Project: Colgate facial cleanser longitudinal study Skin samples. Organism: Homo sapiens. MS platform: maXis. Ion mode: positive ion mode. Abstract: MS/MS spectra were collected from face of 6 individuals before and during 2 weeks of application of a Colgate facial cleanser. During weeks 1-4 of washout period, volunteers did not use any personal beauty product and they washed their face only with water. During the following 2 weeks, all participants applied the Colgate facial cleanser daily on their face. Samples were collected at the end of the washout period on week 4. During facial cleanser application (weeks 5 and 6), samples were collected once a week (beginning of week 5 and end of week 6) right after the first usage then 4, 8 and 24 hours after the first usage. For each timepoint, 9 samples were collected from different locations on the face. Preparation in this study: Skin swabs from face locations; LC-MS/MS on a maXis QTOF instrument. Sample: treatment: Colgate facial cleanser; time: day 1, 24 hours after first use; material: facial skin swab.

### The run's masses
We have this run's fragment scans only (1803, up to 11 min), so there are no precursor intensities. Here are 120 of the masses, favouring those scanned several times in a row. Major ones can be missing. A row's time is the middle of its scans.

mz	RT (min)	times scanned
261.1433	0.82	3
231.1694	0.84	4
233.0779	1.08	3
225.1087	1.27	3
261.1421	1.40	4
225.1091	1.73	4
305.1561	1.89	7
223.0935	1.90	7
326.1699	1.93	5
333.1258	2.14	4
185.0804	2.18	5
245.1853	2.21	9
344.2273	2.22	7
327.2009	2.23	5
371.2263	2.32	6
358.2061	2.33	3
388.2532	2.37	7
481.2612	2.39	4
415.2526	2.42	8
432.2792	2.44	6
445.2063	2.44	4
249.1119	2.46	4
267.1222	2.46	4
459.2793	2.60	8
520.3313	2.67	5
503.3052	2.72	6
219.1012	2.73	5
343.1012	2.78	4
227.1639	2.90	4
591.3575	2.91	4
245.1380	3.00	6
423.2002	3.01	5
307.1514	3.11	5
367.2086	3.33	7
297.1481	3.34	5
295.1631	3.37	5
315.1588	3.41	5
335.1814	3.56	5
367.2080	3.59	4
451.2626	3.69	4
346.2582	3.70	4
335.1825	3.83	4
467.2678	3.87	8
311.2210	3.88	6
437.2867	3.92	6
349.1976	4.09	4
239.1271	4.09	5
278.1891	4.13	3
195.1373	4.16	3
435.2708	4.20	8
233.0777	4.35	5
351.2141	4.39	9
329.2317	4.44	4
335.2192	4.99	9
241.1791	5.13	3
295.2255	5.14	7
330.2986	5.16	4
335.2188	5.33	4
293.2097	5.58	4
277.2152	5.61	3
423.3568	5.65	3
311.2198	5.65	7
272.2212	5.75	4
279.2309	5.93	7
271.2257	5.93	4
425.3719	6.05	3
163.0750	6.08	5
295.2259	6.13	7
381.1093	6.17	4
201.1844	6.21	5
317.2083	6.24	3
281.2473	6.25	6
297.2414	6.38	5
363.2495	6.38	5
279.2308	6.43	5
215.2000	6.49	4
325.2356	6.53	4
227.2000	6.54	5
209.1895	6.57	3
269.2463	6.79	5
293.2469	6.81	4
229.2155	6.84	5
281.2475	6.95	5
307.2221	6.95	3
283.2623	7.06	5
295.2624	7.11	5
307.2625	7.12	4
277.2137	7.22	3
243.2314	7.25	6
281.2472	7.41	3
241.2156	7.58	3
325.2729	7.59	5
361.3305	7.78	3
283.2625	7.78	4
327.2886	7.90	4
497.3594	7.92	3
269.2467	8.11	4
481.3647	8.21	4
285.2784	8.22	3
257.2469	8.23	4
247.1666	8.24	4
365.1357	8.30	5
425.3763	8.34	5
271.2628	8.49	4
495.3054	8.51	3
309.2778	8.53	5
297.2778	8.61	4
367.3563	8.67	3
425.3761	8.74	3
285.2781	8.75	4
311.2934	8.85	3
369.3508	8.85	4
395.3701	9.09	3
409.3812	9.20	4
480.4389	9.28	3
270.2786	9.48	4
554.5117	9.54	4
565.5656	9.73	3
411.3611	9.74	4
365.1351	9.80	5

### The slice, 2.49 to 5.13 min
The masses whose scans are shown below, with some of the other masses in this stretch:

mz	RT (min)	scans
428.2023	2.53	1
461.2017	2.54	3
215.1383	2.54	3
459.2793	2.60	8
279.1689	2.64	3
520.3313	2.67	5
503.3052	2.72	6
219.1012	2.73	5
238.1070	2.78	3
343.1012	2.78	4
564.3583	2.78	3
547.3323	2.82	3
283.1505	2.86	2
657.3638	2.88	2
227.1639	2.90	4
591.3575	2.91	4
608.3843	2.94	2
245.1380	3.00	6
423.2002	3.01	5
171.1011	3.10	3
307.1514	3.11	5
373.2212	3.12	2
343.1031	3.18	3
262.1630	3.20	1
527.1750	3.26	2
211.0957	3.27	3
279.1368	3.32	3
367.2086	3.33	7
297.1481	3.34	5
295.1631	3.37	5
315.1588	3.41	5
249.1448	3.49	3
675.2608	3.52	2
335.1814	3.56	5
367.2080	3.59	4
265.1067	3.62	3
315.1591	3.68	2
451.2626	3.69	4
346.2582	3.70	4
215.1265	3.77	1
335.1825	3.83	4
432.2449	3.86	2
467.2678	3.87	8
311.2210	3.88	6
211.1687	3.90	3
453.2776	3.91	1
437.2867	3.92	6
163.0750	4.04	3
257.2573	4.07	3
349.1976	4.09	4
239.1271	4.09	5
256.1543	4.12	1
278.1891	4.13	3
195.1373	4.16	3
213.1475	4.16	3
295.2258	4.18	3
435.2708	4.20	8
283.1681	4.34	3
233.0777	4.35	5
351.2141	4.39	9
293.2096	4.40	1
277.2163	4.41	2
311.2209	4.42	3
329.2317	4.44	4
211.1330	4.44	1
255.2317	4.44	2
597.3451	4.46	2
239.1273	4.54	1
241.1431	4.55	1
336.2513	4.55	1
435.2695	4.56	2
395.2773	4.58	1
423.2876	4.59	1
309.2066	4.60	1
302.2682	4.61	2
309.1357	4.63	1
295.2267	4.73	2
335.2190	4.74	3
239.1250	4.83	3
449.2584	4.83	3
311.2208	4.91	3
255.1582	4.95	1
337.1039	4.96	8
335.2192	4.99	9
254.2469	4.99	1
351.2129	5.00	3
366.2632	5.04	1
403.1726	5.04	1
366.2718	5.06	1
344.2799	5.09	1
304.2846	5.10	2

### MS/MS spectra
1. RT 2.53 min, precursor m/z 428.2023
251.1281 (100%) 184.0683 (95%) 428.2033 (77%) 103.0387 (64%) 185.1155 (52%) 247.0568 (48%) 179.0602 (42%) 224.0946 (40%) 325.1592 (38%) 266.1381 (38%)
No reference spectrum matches. Ranked ion formulas (unconfirmed): C19H30N3O8+ 0.10. Fragments with one fitting formula: 103.0387 C4H7O3+.

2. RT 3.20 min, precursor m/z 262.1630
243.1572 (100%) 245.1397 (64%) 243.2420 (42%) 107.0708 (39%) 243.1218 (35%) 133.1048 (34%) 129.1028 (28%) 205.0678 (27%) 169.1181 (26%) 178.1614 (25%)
Ion formula probably C12H24NO5+. A better scan would help confirm this. Much of the strong signal is not assigned to this ion.

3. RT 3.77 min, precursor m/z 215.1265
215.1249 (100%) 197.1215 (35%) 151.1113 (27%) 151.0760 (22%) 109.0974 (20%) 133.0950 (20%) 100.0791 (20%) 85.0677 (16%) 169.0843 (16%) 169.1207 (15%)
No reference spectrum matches. Formula: undetermined. Mass differences fit CH2O2 to 169.1207, C2H6O to 169.0843, CH2O2 + H2O to 151.1113.

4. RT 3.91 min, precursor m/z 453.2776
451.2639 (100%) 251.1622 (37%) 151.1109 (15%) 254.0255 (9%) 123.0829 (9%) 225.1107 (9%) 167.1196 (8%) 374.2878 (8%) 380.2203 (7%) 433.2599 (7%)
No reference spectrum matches. Ranked ion formulas (unconfirmed): C24H41N2O4S+ 0.13.

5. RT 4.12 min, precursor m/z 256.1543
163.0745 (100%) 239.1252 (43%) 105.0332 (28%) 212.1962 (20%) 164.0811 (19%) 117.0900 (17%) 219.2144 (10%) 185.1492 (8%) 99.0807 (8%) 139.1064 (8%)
Composition C13H22NO4+; not identified further. Another ion of the same compound would help confirm this. (p = 0.98).
Peaks: 99.0807 C6H11O+ (loss of C7H11NO3) | 105.0332 C7H5O+ | 117.0900 C6H13O2+ (loss of C7H9NO2) | 163.0745 C10H11O2+

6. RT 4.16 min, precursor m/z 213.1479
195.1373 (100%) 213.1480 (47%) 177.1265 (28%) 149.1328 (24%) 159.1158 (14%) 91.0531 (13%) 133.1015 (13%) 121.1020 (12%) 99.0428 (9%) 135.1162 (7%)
Composition C12H21O3+; not identified further. (p = 1.00).
Peaks: 91.0531 C7H7+ | 99.0428 C5H7O2+ (loss of C7H14O) | 121.1020 C9H13+ (loss of C3H8O3) | 133.1015 C10H13+ | 135.1162 C10H15+ (loss of C2H6O3) | 149.1328 C11H17+ (loss of CH2O2 + H2O) | 159.1158 C12H15+ (loss of 3 H2O) | 177.1265 C12H17O+ (loss of 2 H2O) | 195.1373 C12H19O2+ (loss of H2O) | 213.1480 precursor

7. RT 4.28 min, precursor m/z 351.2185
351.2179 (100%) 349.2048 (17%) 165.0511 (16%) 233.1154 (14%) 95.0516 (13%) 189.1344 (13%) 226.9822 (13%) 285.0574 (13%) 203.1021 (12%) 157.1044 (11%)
Ion formula probably C20H31O5+. A better scan would help confirm this.

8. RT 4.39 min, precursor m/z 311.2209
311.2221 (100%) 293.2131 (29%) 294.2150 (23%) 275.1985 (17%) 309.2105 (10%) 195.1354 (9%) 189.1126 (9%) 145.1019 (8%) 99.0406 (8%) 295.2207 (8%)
Likely formula C18H30O4 ([M+H]+, ion C18H31O4+).

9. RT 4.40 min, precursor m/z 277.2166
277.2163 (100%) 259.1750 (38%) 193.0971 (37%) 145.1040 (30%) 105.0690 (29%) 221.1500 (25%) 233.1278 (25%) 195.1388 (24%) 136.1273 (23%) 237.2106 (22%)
Ion formula probably C18H29O2+. Much of the strong signal is not assigned to this ion.

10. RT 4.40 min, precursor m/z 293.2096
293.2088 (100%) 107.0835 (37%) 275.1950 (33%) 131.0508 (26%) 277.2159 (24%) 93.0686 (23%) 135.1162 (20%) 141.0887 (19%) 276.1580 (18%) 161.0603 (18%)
Ion formula probably C18H29O3+. A better scan would help confirm this.

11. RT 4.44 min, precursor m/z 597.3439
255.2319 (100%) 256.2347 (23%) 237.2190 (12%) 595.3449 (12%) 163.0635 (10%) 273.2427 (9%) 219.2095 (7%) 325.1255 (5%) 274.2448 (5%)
Likely formula C28H52O13 ([M+H]+, ion C28H53O13+). (p = 0.94).
Peaks: 219.2095 C16H27+ | 237.2190 C16H29O+ | 255.2319 C16H31O2+ | 273.2427 C16H33O3+ | 325.1255 C16H21O7+

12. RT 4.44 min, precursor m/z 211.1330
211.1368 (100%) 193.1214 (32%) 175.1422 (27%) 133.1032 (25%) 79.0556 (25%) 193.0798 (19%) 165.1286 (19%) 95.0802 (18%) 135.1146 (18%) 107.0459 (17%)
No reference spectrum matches. Formula: undetermined. Mass differences fit H2O to 193.1214, CH2O2 to 165.1286.

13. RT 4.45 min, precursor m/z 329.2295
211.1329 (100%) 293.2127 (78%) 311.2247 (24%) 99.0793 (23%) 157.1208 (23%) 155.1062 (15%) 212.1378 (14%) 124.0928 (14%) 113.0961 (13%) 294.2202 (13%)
Ion formula probably C18H33O5+. A better scan would help confirm this. (p = 0.87).
Peaks: 99.0793 C6H11O+ | 113.0961 C7H13O+ | 155.1062 C9H15O2+ (loss of C9H18O3) | 157.1208 C9H17O2+ (loss of C9H16O3) | 211.1329 C12H19O3+ (loss of C6H14O2) | 293.2127 C18H29O3+ (loss of 2 H2O)

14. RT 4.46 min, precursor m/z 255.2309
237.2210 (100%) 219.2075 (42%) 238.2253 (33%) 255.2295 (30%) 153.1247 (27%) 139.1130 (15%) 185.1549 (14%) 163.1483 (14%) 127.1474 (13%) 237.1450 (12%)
Likely formula C16H30O2 ([M+H]+, ion C16H31O2+).

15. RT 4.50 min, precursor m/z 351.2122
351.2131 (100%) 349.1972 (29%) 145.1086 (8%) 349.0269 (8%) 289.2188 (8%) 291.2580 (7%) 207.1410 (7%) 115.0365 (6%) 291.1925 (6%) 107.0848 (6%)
Composition C18H32NaO5+; not identified further. Another ion of the same compound would help confirm this.

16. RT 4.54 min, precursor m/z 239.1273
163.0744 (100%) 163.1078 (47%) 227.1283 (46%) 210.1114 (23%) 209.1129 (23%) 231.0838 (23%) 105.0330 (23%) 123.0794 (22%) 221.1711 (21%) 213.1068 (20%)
Ion formula probably C13H19O4+. (p = 0.65).
Peaks: 105.0330 C7H5O+ (loss of C6H14O3) | 123.0794 C8H11O+ (loss of C5H8O3) | 163.0744 C10H11O2+ (loss of C3H8O2)

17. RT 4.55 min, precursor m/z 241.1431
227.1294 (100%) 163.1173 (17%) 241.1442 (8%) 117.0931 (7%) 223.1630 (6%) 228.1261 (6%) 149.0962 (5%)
Ion formula probably C13H21O4+. A better scan would help confirm this.

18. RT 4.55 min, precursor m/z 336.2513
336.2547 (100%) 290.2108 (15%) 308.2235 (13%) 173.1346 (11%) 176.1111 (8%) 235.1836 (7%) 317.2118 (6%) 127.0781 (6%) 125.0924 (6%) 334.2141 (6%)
Composition C20H34NO3+; not identified further. A better scan would help confirm this.

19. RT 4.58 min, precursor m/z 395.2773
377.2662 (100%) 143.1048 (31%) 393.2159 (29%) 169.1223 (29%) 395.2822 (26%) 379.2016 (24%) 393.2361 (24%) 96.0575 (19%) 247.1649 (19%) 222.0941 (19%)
Ion formula probably C23H39O5+. A better scan would help confirm this. Much of the strong signal is not assigned to this ion.

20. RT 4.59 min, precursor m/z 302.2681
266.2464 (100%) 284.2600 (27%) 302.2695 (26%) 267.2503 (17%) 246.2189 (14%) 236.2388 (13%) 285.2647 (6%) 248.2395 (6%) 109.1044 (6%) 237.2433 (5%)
A weak lead: SPB 17:1;O3, C17H35NO3, [M+H]+. (p = 0.65).
Peaks: 236.2388 C16H30N+ | 266.2464 C17H32NO+ (loss of 2 H2O) | 284.2600 C17H34NO2+ (loss of H2O) | 302.2695 precursor

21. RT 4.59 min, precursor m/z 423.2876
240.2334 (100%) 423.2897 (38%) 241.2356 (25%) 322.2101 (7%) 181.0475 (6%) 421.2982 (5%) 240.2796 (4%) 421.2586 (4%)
[M+H]+ of C20H42N2O5S; probably CCCCCCCCCCCC(=O)NCCC[N+](C)(C)CC(O)CS(=O)(=O)[O-] or a near isomer. (p = 0.75). Class: Fatty Acyls.
Peaks: 240.2334 C15H30NO+ (loss of C5H13NO4S) | 423.2897 precursor

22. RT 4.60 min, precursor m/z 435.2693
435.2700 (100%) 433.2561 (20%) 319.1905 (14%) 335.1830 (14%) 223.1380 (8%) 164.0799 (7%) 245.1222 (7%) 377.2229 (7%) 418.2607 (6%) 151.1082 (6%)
Ion formula probably C25H39O6+. A better scan would help confirm this.

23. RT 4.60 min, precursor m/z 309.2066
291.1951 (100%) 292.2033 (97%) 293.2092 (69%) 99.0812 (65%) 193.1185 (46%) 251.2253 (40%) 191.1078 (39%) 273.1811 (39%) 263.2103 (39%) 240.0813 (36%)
Ion formula probably C18H29O4+.

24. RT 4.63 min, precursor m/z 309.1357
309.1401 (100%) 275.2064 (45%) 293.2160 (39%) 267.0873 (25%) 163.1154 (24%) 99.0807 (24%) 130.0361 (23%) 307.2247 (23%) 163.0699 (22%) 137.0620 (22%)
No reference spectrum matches. Formula: undetermined. Mass differences fit C3H6 to 267.0873.

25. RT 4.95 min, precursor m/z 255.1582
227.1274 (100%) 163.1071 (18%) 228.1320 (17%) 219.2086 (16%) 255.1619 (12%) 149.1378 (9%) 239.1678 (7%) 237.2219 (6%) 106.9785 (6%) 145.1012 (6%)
Ion formula probably C12H24NaO4+. A better scan would help confirm this.

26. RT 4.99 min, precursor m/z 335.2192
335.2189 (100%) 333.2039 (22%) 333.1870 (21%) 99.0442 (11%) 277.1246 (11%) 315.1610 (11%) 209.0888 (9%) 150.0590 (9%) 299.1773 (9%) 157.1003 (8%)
Ion formula probably C20H31O4+. A better scan would help confirm this.

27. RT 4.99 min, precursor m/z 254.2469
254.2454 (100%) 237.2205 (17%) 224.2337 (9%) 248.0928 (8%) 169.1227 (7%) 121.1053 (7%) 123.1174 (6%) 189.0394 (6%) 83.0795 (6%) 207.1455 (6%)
Ion formula probably C16H32NO+.

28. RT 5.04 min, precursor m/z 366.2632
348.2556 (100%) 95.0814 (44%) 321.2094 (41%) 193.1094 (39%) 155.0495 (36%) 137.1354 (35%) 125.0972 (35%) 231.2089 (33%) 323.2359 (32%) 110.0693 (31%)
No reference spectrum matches. Formula: undetermined. Fragments with one fitting formula: 125.0972 C8H13O+.

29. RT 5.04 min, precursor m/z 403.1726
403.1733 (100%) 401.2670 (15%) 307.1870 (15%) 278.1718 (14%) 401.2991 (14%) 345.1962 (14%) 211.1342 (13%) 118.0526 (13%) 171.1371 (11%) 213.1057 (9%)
Ion formula probably C20H28NaO7+.

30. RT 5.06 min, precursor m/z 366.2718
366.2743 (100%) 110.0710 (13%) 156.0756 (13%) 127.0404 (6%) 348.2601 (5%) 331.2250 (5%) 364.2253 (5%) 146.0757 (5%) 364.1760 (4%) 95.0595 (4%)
Ion formula probably C20H36N3O3+. A better scan would help confirm this.

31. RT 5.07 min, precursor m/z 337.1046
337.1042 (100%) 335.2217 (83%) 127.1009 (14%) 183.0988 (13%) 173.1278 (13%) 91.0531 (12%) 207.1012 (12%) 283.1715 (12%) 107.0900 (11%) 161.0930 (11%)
Ion formula probably C18H18NaO5+. Another ion of the same compound would help confirm this.

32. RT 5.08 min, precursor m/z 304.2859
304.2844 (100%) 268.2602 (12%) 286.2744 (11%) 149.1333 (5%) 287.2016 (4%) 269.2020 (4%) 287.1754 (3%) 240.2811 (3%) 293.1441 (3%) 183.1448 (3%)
Composition C17H38NO3+; not identified further. A better scan would help confirm this.

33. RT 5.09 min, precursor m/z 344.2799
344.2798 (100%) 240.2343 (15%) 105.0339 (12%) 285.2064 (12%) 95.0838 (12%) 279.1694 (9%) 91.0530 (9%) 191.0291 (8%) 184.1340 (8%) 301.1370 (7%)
Ion formula probably C19H38NO4+.

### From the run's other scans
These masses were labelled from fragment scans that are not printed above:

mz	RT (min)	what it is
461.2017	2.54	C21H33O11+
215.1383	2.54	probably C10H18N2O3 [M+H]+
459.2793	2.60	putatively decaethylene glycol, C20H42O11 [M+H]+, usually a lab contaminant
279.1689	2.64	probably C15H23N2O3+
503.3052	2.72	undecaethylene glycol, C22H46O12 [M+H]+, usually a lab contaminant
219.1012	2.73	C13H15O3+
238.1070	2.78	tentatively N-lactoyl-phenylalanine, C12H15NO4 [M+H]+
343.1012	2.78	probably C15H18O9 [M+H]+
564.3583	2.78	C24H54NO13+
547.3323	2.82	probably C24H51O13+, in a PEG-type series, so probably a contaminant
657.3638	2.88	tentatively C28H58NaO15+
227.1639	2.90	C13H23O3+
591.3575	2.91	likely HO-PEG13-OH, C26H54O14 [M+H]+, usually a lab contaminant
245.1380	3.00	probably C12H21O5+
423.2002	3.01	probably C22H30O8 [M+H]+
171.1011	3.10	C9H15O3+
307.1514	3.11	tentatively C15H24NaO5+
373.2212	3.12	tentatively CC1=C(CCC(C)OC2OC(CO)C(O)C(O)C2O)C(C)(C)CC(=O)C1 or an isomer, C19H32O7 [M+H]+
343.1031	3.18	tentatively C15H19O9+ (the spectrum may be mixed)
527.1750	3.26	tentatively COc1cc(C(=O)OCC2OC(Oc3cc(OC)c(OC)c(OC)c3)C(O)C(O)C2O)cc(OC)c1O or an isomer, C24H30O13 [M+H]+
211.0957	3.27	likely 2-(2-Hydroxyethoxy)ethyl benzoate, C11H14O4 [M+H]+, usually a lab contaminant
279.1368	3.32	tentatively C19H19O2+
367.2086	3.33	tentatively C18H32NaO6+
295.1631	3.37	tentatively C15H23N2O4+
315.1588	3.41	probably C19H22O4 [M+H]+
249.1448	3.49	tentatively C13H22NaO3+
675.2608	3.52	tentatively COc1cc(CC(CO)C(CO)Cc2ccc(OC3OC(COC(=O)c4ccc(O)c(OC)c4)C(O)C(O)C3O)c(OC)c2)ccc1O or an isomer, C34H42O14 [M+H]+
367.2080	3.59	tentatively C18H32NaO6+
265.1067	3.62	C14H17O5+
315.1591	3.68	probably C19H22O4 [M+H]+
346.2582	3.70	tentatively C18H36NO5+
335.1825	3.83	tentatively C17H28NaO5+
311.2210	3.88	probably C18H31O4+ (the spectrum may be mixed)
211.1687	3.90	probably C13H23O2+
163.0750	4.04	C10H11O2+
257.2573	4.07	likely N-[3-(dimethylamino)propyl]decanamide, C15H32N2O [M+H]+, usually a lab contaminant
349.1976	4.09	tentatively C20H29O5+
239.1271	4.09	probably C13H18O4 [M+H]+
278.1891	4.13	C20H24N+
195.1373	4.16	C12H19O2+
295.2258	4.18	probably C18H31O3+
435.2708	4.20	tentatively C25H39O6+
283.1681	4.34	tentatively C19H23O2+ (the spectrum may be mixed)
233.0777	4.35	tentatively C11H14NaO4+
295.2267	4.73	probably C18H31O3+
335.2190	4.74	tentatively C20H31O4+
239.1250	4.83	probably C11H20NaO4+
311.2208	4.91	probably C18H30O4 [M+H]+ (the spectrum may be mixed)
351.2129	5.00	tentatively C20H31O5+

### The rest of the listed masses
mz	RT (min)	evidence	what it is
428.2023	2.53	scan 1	unknown
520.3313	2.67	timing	probably [M+NH4]+ of the molecule that gives 503.3052 (undecaethylene glycol), usually a lab contaminant
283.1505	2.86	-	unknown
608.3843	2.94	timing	probably [M+NH4]+ of the molecule that gives 591.3575 (likely HO-PEG13-OH), usually a lab contaminant
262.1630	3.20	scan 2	tentatively C12H24NO5+ (the spectrum may be mixed)
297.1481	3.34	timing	probably [M+H-H2O]+ of the molecule that gives 315.1588 (C19H22O4)
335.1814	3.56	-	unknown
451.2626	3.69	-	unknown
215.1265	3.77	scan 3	unknown
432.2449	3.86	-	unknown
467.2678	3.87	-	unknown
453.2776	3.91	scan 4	unknown
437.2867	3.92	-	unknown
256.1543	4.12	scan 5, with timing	probably [M+NH4]+ of the molecule that gives 239.1271 (C13H18O4)
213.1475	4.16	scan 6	C12H21O3+
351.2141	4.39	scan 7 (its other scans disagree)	tentatively C20H31O5+
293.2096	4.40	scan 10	tentatively C18H29O3+
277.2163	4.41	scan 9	tentatively C18H29O2+ (the spectrum may be mixed)
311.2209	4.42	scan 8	probably C18H30O4 [M+H]+
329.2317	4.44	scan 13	tentatively C18H33O5+
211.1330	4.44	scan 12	unknown
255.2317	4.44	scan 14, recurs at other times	probably C16H30O2 [M+H]+ (perhaps background, or a peak's tail)
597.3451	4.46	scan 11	probably C28H52O13 [M+H]+
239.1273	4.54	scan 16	tentatively C13H19O4+
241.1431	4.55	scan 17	tentatively C13H21O4+
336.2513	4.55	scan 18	probably C20H34NO3+
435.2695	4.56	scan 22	tentatively C25H39O6+
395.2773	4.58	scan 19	tentatively C23H39O5+ (the spectrum may be mixed)
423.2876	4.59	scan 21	likely CCCCCCCCCCCC(=O)NCCC[N+](C)(C)CC(O)CS(=O)(=O)[O-] or an isomer, C20H42N2O5S [M+H]+, usually a lab contaminant
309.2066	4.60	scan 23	tentatively C18H29O4+
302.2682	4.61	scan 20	tentatively SPB 17:1;O3, C17H35NO3 [M+H]+
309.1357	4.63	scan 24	unknown
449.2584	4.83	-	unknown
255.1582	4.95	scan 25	tentatively C12H24NaO4+
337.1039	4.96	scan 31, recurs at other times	tentatively C18H18NaO5+ (perhaps background, or a peak's tail)
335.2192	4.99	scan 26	tentatively C20H31O4+
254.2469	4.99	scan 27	tentatively C16H32NO+
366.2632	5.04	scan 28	unknown
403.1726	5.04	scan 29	tentatively C20H28NaO7+
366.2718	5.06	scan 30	tentatively C20H36N3O3+
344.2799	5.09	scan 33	tentatively C19H38NO4+
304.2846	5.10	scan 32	probably C17H38NO3+

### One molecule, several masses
- At 2.72 min, 2 masses probably come from one molecule, undecaethylene glycol (C22H46O12), usually a lab contaminant: 503.3052 [M+H]+ and 520.3313 [M+NH4]+.
- At 2.91 min, 2 masses probably come from one molecule, likely HO-PEG13-OH (C26H54O14), usually a lab contaminant: 591.3575 [M+H]+ and 608.3843 [M+NH4]+.
- At 3.41 min, 2 masses probably come from one molecule, C19H22O4: 315.1588 [M+H]+ and 297.1481 [M+H-H2O]+.
- At 4.09 min, 2 masses probably come from one molecule, C13H18O4: 239.1271 [M+H]+ and 256.1543 [M+NH4]+.